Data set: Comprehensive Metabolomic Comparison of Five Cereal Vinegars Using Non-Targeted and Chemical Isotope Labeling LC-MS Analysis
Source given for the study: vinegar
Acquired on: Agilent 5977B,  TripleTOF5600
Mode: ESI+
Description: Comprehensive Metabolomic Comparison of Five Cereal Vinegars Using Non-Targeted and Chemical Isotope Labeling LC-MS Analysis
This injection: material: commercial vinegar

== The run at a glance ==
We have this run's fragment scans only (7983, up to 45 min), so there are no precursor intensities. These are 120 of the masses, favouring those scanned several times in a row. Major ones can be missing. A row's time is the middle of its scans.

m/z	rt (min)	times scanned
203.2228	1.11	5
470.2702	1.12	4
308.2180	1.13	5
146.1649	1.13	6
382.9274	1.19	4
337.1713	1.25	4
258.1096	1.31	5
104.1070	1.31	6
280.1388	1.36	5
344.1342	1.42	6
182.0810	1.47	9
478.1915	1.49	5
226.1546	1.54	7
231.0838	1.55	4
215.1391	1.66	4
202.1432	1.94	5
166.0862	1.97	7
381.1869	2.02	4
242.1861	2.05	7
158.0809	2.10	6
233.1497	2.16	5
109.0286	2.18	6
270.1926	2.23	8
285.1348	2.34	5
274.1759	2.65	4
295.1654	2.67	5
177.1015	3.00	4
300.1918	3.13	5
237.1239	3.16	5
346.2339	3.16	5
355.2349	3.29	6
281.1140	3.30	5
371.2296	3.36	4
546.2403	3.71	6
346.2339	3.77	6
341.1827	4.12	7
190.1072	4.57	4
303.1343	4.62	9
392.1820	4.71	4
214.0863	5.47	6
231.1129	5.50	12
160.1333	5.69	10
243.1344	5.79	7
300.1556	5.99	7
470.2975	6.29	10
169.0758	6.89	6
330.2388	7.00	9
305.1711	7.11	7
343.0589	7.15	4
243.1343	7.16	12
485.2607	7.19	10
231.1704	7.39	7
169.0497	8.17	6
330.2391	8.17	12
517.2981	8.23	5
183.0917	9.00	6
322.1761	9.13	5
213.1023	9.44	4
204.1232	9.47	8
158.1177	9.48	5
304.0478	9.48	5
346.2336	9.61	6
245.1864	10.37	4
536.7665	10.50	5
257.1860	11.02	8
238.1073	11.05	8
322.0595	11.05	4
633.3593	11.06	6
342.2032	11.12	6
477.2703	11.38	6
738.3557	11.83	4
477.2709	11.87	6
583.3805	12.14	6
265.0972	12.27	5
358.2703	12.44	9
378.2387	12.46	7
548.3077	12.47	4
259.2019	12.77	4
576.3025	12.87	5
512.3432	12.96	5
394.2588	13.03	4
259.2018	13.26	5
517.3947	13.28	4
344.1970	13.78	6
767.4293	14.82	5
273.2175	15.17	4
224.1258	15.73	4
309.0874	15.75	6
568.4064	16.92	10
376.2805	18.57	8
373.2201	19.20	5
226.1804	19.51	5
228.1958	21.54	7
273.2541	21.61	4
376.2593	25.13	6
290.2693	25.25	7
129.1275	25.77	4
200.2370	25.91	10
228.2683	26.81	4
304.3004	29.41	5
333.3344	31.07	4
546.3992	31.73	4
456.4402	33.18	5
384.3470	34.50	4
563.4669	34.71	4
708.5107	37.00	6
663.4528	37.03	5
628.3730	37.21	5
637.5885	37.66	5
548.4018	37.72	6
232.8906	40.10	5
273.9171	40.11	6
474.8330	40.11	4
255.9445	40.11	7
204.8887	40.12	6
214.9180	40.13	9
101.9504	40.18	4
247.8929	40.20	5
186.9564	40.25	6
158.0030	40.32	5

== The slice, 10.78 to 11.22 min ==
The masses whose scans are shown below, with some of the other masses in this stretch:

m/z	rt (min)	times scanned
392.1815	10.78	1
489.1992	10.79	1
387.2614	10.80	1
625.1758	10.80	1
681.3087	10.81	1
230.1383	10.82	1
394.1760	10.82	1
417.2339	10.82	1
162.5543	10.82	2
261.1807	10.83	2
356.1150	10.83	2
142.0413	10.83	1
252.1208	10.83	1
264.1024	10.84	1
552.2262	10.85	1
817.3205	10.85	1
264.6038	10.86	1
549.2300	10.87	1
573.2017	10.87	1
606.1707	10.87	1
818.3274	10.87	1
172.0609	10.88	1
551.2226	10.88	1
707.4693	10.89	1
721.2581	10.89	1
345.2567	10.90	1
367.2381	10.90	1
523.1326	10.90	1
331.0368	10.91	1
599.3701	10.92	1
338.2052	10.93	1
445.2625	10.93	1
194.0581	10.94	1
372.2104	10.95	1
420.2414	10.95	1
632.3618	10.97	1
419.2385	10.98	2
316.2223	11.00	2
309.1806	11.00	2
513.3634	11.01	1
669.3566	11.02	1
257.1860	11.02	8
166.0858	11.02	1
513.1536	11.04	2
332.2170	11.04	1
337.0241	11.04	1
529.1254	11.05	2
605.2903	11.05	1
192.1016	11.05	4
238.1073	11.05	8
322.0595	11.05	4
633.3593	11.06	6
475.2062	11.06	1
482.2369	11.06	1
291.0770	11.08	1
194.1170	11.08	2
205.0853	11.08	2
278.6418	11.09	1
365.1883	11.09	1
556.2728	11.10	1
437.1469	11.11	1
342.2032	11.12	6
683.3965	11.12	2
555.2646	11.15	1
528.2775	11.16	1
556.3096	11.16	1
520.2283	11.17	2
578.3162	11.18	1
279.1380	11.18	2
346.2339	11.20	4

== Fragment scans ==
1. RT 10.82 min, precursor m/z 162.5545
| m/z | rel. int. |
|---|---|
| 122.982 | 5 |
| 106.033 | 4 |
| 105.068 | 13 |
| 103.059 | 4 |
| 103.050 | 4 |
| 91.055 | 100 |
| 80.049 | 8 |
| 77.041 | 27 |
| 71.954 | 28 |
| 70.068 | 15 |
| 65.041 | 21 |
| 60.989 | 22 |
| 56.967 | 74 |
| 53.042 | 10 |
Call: Not annotated.

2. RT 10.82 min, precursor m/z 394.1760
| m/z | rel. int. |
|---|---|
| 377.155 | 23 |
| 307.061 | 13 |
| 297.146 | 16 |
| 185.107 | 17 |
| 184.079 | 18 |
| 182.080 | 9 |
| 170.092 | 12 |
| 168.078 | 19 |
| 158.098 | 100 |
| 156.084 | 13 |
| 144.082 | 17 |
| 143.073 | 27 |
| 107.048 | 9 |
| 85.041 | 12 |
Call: Likely formula C22H23N3O4 ([M+H]+, ion C22H24N3O4+). (p = 0.95).
Annotated peaks: m/z 143.073 C10H9N+• | m/z 158.098 C11H12N+ | m/z 168.078 C7H10N3O2+ | m/z 170.092 C7H12N3O2+ | m/z 185.107 C12H13N2+ | m/z 297.146 C17H19N3O2+•
Candidates for C22H23N3O4 [M+H]+, with the chance of each: CC1NC(C(=O)NC(Cc2ccc(O)cc2)C(=O)O)Cc2c1[nH]c1ccccc21 (in silico), p=0.15 | something else, p=0.85

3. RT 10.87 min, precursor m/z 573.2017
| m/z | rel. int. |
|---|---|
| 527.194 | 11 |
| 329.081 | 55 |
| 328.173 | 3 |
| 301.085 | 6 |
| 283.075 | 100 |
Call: Formula candidates: C27H33N4O8S+ 0.09.

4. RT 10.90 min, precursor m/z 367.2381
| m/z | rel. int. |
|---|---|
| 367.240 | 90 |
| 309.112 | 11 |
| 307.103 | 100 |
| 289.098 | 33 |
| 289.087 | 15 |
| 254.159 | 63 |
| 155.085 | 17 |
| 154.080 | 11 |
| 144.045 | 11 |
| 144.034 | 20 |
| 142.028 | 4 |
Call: Ion formula probably C23H31N2O2+. Much of the strong signal is not assigned to this ion.

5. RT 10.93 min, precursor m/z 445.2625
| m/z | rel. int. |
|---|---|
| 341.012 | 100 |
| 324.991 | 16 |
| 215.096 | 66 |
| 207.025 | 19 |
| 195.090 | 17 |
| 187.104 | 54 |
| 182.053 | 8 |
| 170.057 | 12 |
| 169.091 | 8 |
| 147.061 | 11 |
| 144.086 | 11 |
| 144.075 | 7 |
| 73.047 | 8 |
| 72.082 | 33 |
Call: Ion formula probably C20H37N4O7+. This scan alone may not settle the call. Much of the strong signal is not assigned to this ion.

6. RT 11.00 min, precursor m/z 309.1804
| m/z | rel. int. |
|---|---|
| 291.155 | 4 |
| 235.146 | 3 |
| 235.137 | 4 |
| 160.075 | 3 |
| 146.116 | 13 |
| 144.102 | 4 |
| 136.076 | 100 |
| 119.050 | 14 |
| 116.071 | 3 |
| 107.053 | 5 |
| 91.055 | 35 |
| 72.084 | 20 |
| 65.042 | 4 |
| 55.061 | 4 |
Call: Likely formula C16H24N2O4 ([M+H]+, ion C16H25N2O4+). (p = 0.97).
Annotated peaks: m/z 91.055 C7H7+ | m/z 119.050 C8H7O+ loss of C8H18N2O3 | m/z 136.076 C8H10NO+ loss of C8H15NO3
Candidates for C16H24N2O4 [M+H]+, with the chance of each: CCOC(=O)C(NC(=O)C(N)Cc1ccc(O)cc1)C(C)C (in silico), p=0.13 | something else, p=0.87

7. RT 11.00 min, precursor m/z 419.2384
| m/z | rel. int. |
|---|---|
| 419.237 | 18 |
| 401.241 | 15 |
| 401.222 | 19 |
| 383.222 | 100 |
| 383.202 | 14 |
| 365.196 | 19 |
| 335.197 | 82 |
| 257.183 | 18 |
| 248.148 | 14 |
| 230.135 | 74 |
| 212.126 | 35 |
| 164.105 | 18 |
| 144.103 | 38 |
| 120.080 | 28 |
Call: Ion formula probably C19H35N2O8+. This scan alone may not settle the call.

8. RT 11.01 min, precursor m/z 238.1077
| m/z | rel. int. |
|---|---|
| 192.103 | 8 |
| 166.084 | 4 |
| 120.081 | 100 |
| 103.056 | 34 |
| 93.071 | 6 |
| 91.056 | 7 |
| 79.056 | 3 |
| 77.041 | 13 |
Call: The ion is C12H16NO4+. This scan alone may not settle the call. (p = 0.95).
Annotated peaks: m/z 93.071 C7H9+ loss of C5H7NO4 | m/z 120.081 C8H10N+ loss of C4H6O4 | m/z 192.103 C11H14NO2+ loss of CH2O2

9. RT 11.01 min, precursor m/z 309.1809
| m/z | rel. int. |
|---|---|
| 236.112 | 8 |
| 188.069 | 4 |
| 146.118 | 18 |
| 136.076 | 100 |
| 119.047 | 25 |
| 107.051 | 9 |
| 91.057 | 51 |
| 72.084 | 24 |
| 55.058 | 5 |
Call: Likely formula C16H24N2O4 ([M+H]+, ion C16H25N2O4+). This scan alone may not settle the call. (p = 0.88).
Annotated peaks: m/z 136.076 C8H10NO+ loss of C8H15NO3 | m/z 146.118 C7H16NO2+ loss of C9H9NO2

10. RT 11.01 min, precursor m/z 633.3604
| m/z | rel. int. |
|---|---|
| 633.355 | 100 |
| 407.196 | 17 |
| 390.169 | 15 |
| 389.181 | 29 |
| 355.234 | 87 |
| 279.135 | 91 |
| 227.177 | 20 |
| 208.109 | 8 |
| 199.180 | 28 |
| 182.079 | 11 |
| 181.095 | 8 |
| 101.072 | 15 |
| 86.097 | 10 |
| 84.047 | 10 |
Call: By mass alone: 101.072 C4H9N2O+, 86.097 C5H12N+.

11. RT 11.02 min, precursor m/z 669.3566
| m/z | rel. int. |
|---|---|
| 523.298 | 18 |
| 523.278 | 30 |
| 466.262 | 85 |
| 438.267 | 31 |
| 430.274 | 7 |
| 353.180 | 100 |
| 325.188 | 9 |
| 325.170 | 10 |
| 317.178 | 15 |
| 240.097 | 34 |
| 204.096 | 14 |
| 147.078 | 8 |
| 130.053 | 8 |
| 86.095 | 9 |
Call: Ion formula probably C29H49N8O10+. (p = 0.60).
Annotated peaks: m/z 430.274 C17H40N3O9+

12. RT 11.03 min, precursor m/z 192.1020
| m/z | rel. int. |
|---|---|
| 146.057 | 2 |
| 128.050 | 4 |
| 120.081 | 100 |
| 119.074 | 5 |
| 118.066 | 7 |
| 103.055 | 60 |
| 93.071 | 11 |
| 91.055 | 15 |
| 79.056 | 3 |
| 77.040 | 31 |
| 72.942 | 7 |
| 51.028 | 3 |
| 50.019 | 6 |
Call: The ion is C11H14NO2+. (p = 0.90).
Annotated peaks: m/z 77.040 C6H5+ loss of C5H9NO2 | m/z 91.055 C7H7+ loss of C4H7NO2 | m/z 93.071 C7H9+ loss of C4H5NO2 | m/z 103.055 C8H7+ loss of C3H7NO2 | m/z 118.066 C8H8N+ loss of C3H6O2 | m/z 120.081 C8H10N+ loss of C3H4O2

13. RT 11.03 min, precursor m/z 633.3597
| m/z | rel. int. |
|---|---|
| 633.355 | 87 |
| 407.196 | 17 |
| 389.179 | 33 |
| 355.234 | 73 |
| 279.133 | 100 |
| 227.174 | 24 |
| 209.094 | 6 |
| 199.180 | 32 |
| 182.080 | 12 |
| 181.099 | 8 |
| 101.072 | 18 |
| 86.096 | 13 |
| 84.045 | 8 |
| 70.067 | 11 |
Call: By mass alone: 101.072 C4H9N2O+, 86.096 C5H12N+, 84.045 C4H6NO+.

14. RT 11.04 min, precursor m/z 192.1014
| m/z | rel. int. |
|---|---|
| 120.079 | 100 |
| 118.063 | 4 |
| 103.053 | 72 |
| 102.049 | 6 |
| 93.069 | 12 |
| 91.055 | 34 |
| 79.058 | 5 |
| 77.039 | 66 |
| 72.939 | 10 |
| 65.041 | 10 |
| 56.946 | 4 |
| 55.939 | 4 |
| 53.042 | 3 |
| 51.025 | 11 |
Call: The ion is C11H14NO2+. This scan alone may not settle the call. Much of the strong signal is not assigned to this ion.

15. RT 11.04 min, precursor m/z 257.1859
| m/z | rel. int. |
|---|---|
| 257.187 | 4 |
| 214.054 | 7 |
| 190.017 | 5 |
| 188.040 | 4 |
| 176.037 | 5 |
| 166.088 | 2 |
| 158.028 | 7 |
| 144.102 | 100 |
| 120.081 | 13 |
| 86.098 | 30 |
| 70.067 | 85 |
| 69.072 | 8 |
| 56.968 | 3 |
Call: Likely formula C13H24N2O3 ([M+H]+, ion C13H25N2O3+). (p = 0.97). Class: Carboxylic acids and derivatives.
Annotated peaks: m/z 86.098 C5H12N+ loss of C8H13NO3 | m/z 120.081 C8H10N+ | m/z 144.102 C7H14NO2+ loss of C6H11NO | m/z 257.187 C13H25N2O3+ precursor
Candidates for C13H24N2O3 [M+H]+, with the chance of each: CCOC(=O)C1CCCN1C(=O)C(N)C(C)CC, p=0.45 | something else, p=0.55

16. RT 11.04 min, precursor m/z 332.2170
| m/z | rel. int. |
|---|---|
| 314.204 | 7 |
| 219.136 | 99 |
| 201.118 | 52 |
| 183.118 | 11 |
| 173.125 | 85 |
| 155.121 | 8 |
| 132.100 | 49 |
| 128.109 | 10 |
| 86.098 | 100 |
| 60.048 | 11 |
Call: Ion formula probably C15H30N3O5+. The call may need more than this one scan. Much of the strong signal is not assigned to this ion.

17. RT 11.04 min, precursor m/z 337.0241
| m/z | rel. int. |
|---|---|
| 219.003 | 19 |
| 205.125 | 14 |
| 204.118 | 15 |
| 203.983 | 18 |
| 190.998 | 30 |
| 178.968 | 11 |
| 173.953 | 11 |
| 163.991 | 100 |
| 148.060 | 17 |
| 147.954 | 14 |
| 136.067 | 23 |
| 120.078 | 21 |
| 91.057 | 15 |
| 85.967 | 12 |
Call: Formula candidates: C10H13F3KN2O3S+ 0.10.

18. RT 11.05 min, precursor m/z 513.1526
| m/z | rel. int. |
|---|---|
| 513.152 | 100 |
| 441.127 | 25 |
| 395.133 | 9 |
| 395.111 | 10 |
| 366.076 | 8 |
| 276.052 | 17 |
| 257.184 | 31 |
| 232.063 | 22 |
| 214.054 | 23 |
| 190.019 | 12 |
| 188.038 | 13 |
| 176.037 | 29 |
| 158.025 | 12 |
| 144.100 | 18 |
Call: Unassigned.

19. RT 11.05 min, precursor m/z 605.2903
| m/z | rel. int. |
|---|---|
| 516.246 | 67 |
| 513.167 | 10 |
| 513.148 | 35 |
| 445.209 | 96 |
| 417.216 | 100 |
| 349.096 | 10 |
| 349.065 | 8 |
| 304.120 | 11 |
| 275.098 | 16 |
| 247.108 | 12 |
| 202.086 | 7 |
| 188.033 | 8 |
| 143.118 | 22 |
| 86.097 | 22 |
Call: By mass alone: 86.097 C5H12N+. Possible markers: 86.097 (leucine or isoleucine immonium).

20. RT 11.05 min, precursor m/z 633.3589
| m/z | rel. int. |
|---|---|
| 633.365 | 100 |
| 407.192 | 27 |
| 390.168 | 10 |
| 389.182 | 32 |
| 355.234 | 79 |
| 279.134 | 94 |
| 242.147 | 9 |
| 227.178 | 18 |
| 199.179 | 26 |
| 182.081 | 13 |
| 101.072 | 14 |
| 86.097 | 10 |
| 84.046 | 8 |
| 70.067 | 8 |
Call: Likely formula C31H48N6O8 ([M+H]+, ion C31H49N6O8+). (p = 1.00).
Annotated peaks: m/z 84.046 C4H6NO+ | m/z 86.097 C5H12N+ | m/z 101.072 C4H9N2O+ | m/z 182.081 C9H12NO3+ | m/z 227.178 C17H23+ | m/z 242.147 C6H20N5O5+ | m/z 279.134 C14H19N2O4+ | m/z 389.182 C19H25N4O5+ | m/z 390.168 C19H24N3O6+ | m/z 633.365 C31H49N6O8+ precursor

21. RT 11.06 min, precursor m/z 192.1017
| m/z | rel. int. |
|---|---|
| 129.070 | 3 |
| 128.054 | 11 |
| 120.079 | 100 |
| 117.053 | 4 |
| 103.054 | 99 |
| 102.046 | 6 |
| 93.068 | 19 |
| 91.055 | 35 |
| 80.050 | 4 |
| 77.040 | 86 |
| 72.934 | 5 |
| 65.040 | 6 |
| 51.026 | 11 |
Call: The ion is C11H14NO2+. (p = 0.90).
Annotated peaks: m/z 77.040 C6H5+ loss of C5H9NO2 | m/z 91.055 C7H7+ loss of C4H7NO2 | m/z 103.054 C8H7+ loss of C3H7NO2

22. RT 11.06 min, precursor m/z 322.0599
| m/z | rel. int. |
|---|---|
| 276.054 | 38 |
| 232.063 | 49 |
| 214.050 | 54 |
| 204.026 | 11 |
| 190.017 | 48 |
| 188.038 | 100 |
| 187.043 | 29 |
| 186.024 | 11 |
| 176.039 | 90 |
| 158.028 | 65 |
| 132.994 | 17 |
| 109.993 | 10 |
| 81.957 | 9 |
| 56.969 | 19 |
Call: Mass differences fit CH2O2 to 276.054, C5H8O4 to 190.017.

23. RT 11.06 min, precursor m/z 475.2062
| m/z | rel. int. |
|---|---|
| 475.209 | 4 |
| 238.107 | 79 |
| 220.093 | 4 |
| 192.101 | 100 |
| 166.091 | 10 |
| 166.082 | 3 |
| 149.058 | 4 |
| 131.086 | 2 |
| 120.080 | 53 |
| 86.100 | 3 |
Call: [2M+H]+ of C12H15NO4, probably N-lactoyl-phenylalanine, CC(O)C(=O)NC(Cc1ccccc1)C(=O)O. This ion alone may not settle the call. (p = 0.74).
Annotated peaks: m/z 120.080 C8H10N+ phenylalanine immonium | m/z 238.107 C12H16NO4+ | m/z 475.209 C24H31N2O8+ precursor

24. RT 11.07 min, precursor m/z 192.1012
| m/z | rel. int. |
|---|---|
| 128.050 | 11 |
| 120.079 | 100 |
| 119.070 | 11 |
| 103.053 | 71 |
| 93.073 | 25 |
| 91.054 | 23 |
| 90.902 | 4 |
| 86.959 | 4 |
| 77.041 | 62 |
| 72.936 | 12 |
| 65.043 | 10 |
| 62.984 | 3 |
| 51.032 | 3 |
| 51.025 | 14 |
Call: The ion is C11H14NO2+. This scan alone may not settle the call. Much of the strong signal is not assigned to this ion.

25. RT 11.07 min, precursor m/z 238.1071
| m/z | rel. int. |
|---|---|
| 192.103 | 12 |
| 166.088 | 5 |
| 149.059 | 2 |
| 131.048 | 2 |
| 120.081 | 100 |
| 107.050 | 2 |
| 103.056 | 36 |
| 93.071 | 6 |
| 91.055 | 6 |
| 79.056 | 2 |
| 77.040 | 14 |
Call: Comes out with scan 23, and together they fit one molecule, C12H15NO4, as [2M+H]+ there and [M+H]+ here. C12H15NO4, seen as [M+H]+. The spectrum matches N-lactoyl-phenylalanine, CC(O)C(=O)NC(Cc1ccccc1)C(=O)O (MSI level 2).
Annotated peaks: m/z 91.055 C7H7+ benzyl/tropylium | m/z 93.071 C7H9+ (*Cc1ccccc1) | m/z 103.056 C8H7+ loss of C4H9NO4 | m/z 107.050 C7H7O+ loss of C5H9NO3 | m/z 120.081 C8H10N+ phenylalanine immonium | m/z 192.103 C11H14NO2+ loss of CH2O2

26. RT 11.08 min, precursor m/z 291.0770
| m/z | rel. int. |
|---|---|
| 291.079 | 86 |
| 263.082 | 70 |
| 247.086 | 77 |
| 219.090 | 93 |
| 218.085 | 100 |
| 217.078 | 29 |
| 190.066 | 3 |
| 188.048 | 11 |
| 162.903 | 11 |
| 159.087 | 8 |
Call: Ion formula probably C17H11N2O3+. (p = 0.69).
Annotated peaks: m/z 188.048 C11H8O3+• | m/z 217.078 C15H9N2+ loss of C2H2O3 | m/z 218.085 C15H10N2+• | m/z 247.086 C16H11N2O+ loss of CO2 | m/z 263.082 C16H11N2O2+ loss of CO | m/z 291.079 C17H11N2O3+ precursor

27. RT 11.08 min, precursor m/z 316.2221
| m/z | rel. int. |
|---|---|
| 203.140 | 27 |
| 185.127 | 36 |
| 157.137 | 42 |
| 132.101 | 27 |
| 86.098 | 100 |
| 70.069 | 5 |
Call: Likely formula C15H29N3O4 ([M+H]+, ion C15H30N3O4+). This scan alone may not settle the call. (p = 0.88).
Annotated peaks: m/z 86.098 C5H12N+ | m/z 203.140 C9H19N2O3+ loss of C6H11NO
Candidates for C15H29N3O4 [M+H]+, with the chance of each: Ala-Ile-Ile, CCC(C)C(NC(=O)C(NC(=O)C(C)N)C(C)CC)C(=O)O, p=0.06 | Ala-Ile-Leu, CCC(C)C(NC(=O)C(C)N)C(=O)NC(CC(C)C)C(=O)O, p=0.05 | Ala-Leu-Ile, CCC(C)C(NC(=O)C(CC(C)C)NC(=O)C(C)N)C(=O)O, p=0.04 | Ala-Leu-Leu, CC(C)CC(NC(=O)C(CC(C)C)NC(=O)C(C)N)C(=O)O, p=0.03 | something else, p=0.82

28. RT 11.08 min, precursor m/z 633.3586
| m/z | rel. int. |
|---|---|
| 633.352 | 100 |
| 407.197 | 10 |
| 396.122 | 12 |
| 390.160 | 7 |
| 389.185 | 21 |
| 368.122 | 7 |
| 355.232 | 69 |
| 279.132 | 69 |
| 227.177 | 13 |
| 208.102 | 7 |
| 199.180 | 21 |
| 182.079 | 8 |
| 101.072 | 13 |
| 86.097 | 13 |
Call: By mass alone: 101.072 C4H9N2O+, 86.097 C5H12N+. Possible markers: 86.097 (leucine or isoleucine immonium).

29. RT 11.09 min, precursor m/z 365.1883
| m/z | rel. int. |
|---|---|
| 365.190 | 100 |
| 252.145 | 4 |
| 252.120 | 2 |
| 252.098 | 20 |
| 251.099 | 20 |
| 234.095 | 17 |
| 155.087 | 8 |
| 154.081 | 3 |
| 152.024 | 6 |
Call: Formula candidates: C19H29N2O3S+ 0.08. By mass alone: 155.087 C12H11+.

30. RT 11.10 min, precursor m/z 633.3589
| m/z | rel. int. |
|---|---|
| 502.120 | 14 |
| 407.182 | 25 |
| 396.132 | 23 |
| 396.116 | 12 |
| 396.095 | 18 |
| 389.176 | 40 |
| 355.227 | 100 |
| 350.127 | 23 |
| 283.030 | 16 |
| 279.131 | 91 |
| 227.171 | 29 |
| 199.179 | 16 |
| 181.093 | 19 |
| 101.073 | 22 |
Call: Likely formula C31H48N6O8 ([M+H]+, ion C31H49N6O8+). This scan alone may not settle the call. (p = 0.93).
Annotated peaks: m/z 181.093 C4H13N4O4+ | m/z 279.131 C9H19N4O6+ | m/z 283.030 C9H7N4O7+ | m/z 350.127 C17H20NO7+ | m/z 389.176 C14H25N6O7+ | m/z 396.116 C15H18N5O8+ | m/z 407.182 C20H27N2O7+

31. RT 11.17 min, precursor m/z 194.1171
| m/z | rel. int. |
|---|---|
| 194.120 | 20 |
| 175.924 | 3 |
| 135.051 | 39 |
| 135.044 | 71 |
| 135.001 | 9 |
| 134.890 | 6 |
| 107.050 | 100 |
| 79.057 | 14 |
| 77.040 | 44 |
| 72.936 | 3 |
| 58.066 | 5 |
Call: The ion is C11H16NO2+. (p = 1.00).
Annotated peaks: m/z 58.066 C3H8N+ loss of C8H8O2 | m/z 77.040 C6H5+ loss of C5H11NO2 | m/z 107.050 C7H7O+ loss of C4H9NO | m/z 135.044 C8H7O2+ loss of C3H9N

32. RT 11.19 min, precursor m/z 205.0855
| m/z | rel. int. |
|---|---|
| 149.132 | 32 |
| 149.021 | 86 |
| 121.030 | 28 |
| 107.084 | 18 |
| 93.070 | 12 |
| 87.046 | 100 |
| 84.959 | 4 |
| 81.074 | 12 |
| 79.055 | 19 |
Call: The ion is C12H13O3+. This scan alone may not settle the call. Much of the strong signal is not assigned to this ion.

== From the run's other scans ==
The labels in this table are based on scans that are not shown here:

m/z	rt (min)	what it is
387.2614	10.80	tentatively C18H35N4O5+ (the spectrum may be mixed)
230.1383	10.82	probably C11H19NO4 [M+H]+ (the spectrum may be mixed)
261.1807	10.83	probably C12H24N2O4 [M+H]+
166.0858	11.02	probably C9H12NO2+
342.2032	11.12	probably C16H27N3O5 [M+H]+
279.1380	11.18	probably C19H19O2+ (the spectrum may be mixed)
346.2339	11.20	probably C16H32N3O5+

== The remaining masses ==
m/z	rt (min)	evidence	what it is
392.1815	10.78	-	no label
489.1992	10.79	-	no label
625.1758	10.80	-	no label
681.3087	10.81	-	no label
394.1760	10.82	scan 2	probably C22H23N3O4 [M+H]+
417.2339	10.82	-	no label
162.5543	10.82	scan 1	no label
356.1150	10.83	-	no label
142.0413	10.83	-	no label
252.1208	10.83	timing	probably [M+Na]+ of the molecule that gives 230.1383 (C11H19NO4)
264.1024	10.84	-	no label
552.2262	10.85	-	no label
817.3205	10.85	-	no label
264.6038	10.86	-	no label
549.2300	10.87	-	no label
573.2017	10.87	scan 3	no label
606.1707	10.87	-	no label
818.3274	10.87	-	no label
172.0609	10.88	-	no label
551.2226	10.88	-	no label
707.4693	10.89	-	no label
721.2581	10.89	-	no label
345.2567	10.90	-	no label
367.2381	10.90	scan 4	tentatively C23H31N2O2+ (the spectrum may be mixed)
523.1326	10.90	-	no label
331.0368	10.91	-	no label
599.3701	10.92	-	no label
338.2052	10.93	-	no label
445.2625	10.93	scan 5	tentatively C20H37N4O7+ (the spectrum may be mixed)
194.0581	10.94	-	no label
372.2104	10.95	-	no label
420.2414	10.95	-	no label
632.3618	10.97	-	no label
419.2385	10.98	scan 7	tentatively C19H35N2O8+
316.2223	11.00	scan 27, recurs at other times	probably C15H29N3O4 [M+H]+ (perhaps background, or a peak's tail)
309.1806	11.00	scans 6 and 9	probably C16H24N2O4 [M+H]+
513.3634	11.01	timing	probably [2M+H]+ of the molecule that gives 257.1860 (C13H24N2O3)
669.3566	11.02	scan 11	tentatively C29H49N8O10+
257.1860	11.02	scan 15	probably C13H24N2O3 [M+H]+
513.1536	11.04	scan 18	no label
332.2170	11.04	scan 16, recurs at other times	tentatively C15H30N3O5+ (the spectrum may be mixed) (perhaps background, or a peak's tail)
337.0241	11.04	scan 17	no label
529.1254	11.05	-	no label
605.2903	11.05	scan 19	no label
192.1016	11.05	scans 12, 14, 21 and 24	C11H14NO2+
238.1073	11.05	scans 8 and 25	putatively N-lactoyl-phenylalanine, C12H15NO4 [M+H]+
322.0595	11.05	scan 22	no label
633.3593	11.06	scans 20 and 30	probably C31H48N6O8 [M+H]+
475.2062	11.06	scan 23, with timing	probably [2M+H]+ of the molecule that gives 238.1073 (putatively N-lactoyl-phenylalanine)
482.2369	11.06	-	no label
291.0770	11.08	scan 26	tentatively C17H11N2O3+
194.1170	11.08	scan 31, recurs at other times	C11H16NO2+ (perhaps background, or a peak's tail)
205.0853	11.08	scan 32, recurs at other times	probably C12H13O3+ (the spectrum may be mixed) (perhaps background, or a peak's tail)
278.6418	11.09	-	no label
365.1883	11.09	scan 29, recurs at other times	no label (perhaps background, or a peak's tail)
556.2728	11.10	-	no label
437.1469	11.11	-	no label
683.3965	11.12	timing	probably [2M+H]+ of the molecule that gives 342.2032 (C16H27N3O5)
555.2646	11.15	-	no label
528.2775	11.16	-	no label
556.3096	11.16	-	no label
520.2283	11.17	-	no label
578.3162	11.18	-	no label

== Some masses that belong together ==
- At 10.82 min, 2 masses probably come from one molecule, C11H19NO4: 230.1383 [M+H]+ and 252.1208 [M+Na]+.
- At 11.02 min, 2 masses probably come from one molecule, C13H24N2O3: 257.1860 [M+H]+ and 513.3634 [2M+H]+.
- At 11.05 min, 2 masses probably come from one molecule, putatively N-lactoyl-phenylalanine (C12H15NO4): 238.1073 [M+H]+ and 475.2062 [2M+H]+.
- At 11.12 min, 2 masses probably come from one molecule, C16H27N3O5: 342.2032 [M+H]+ and 683.3965 [2M+H]+.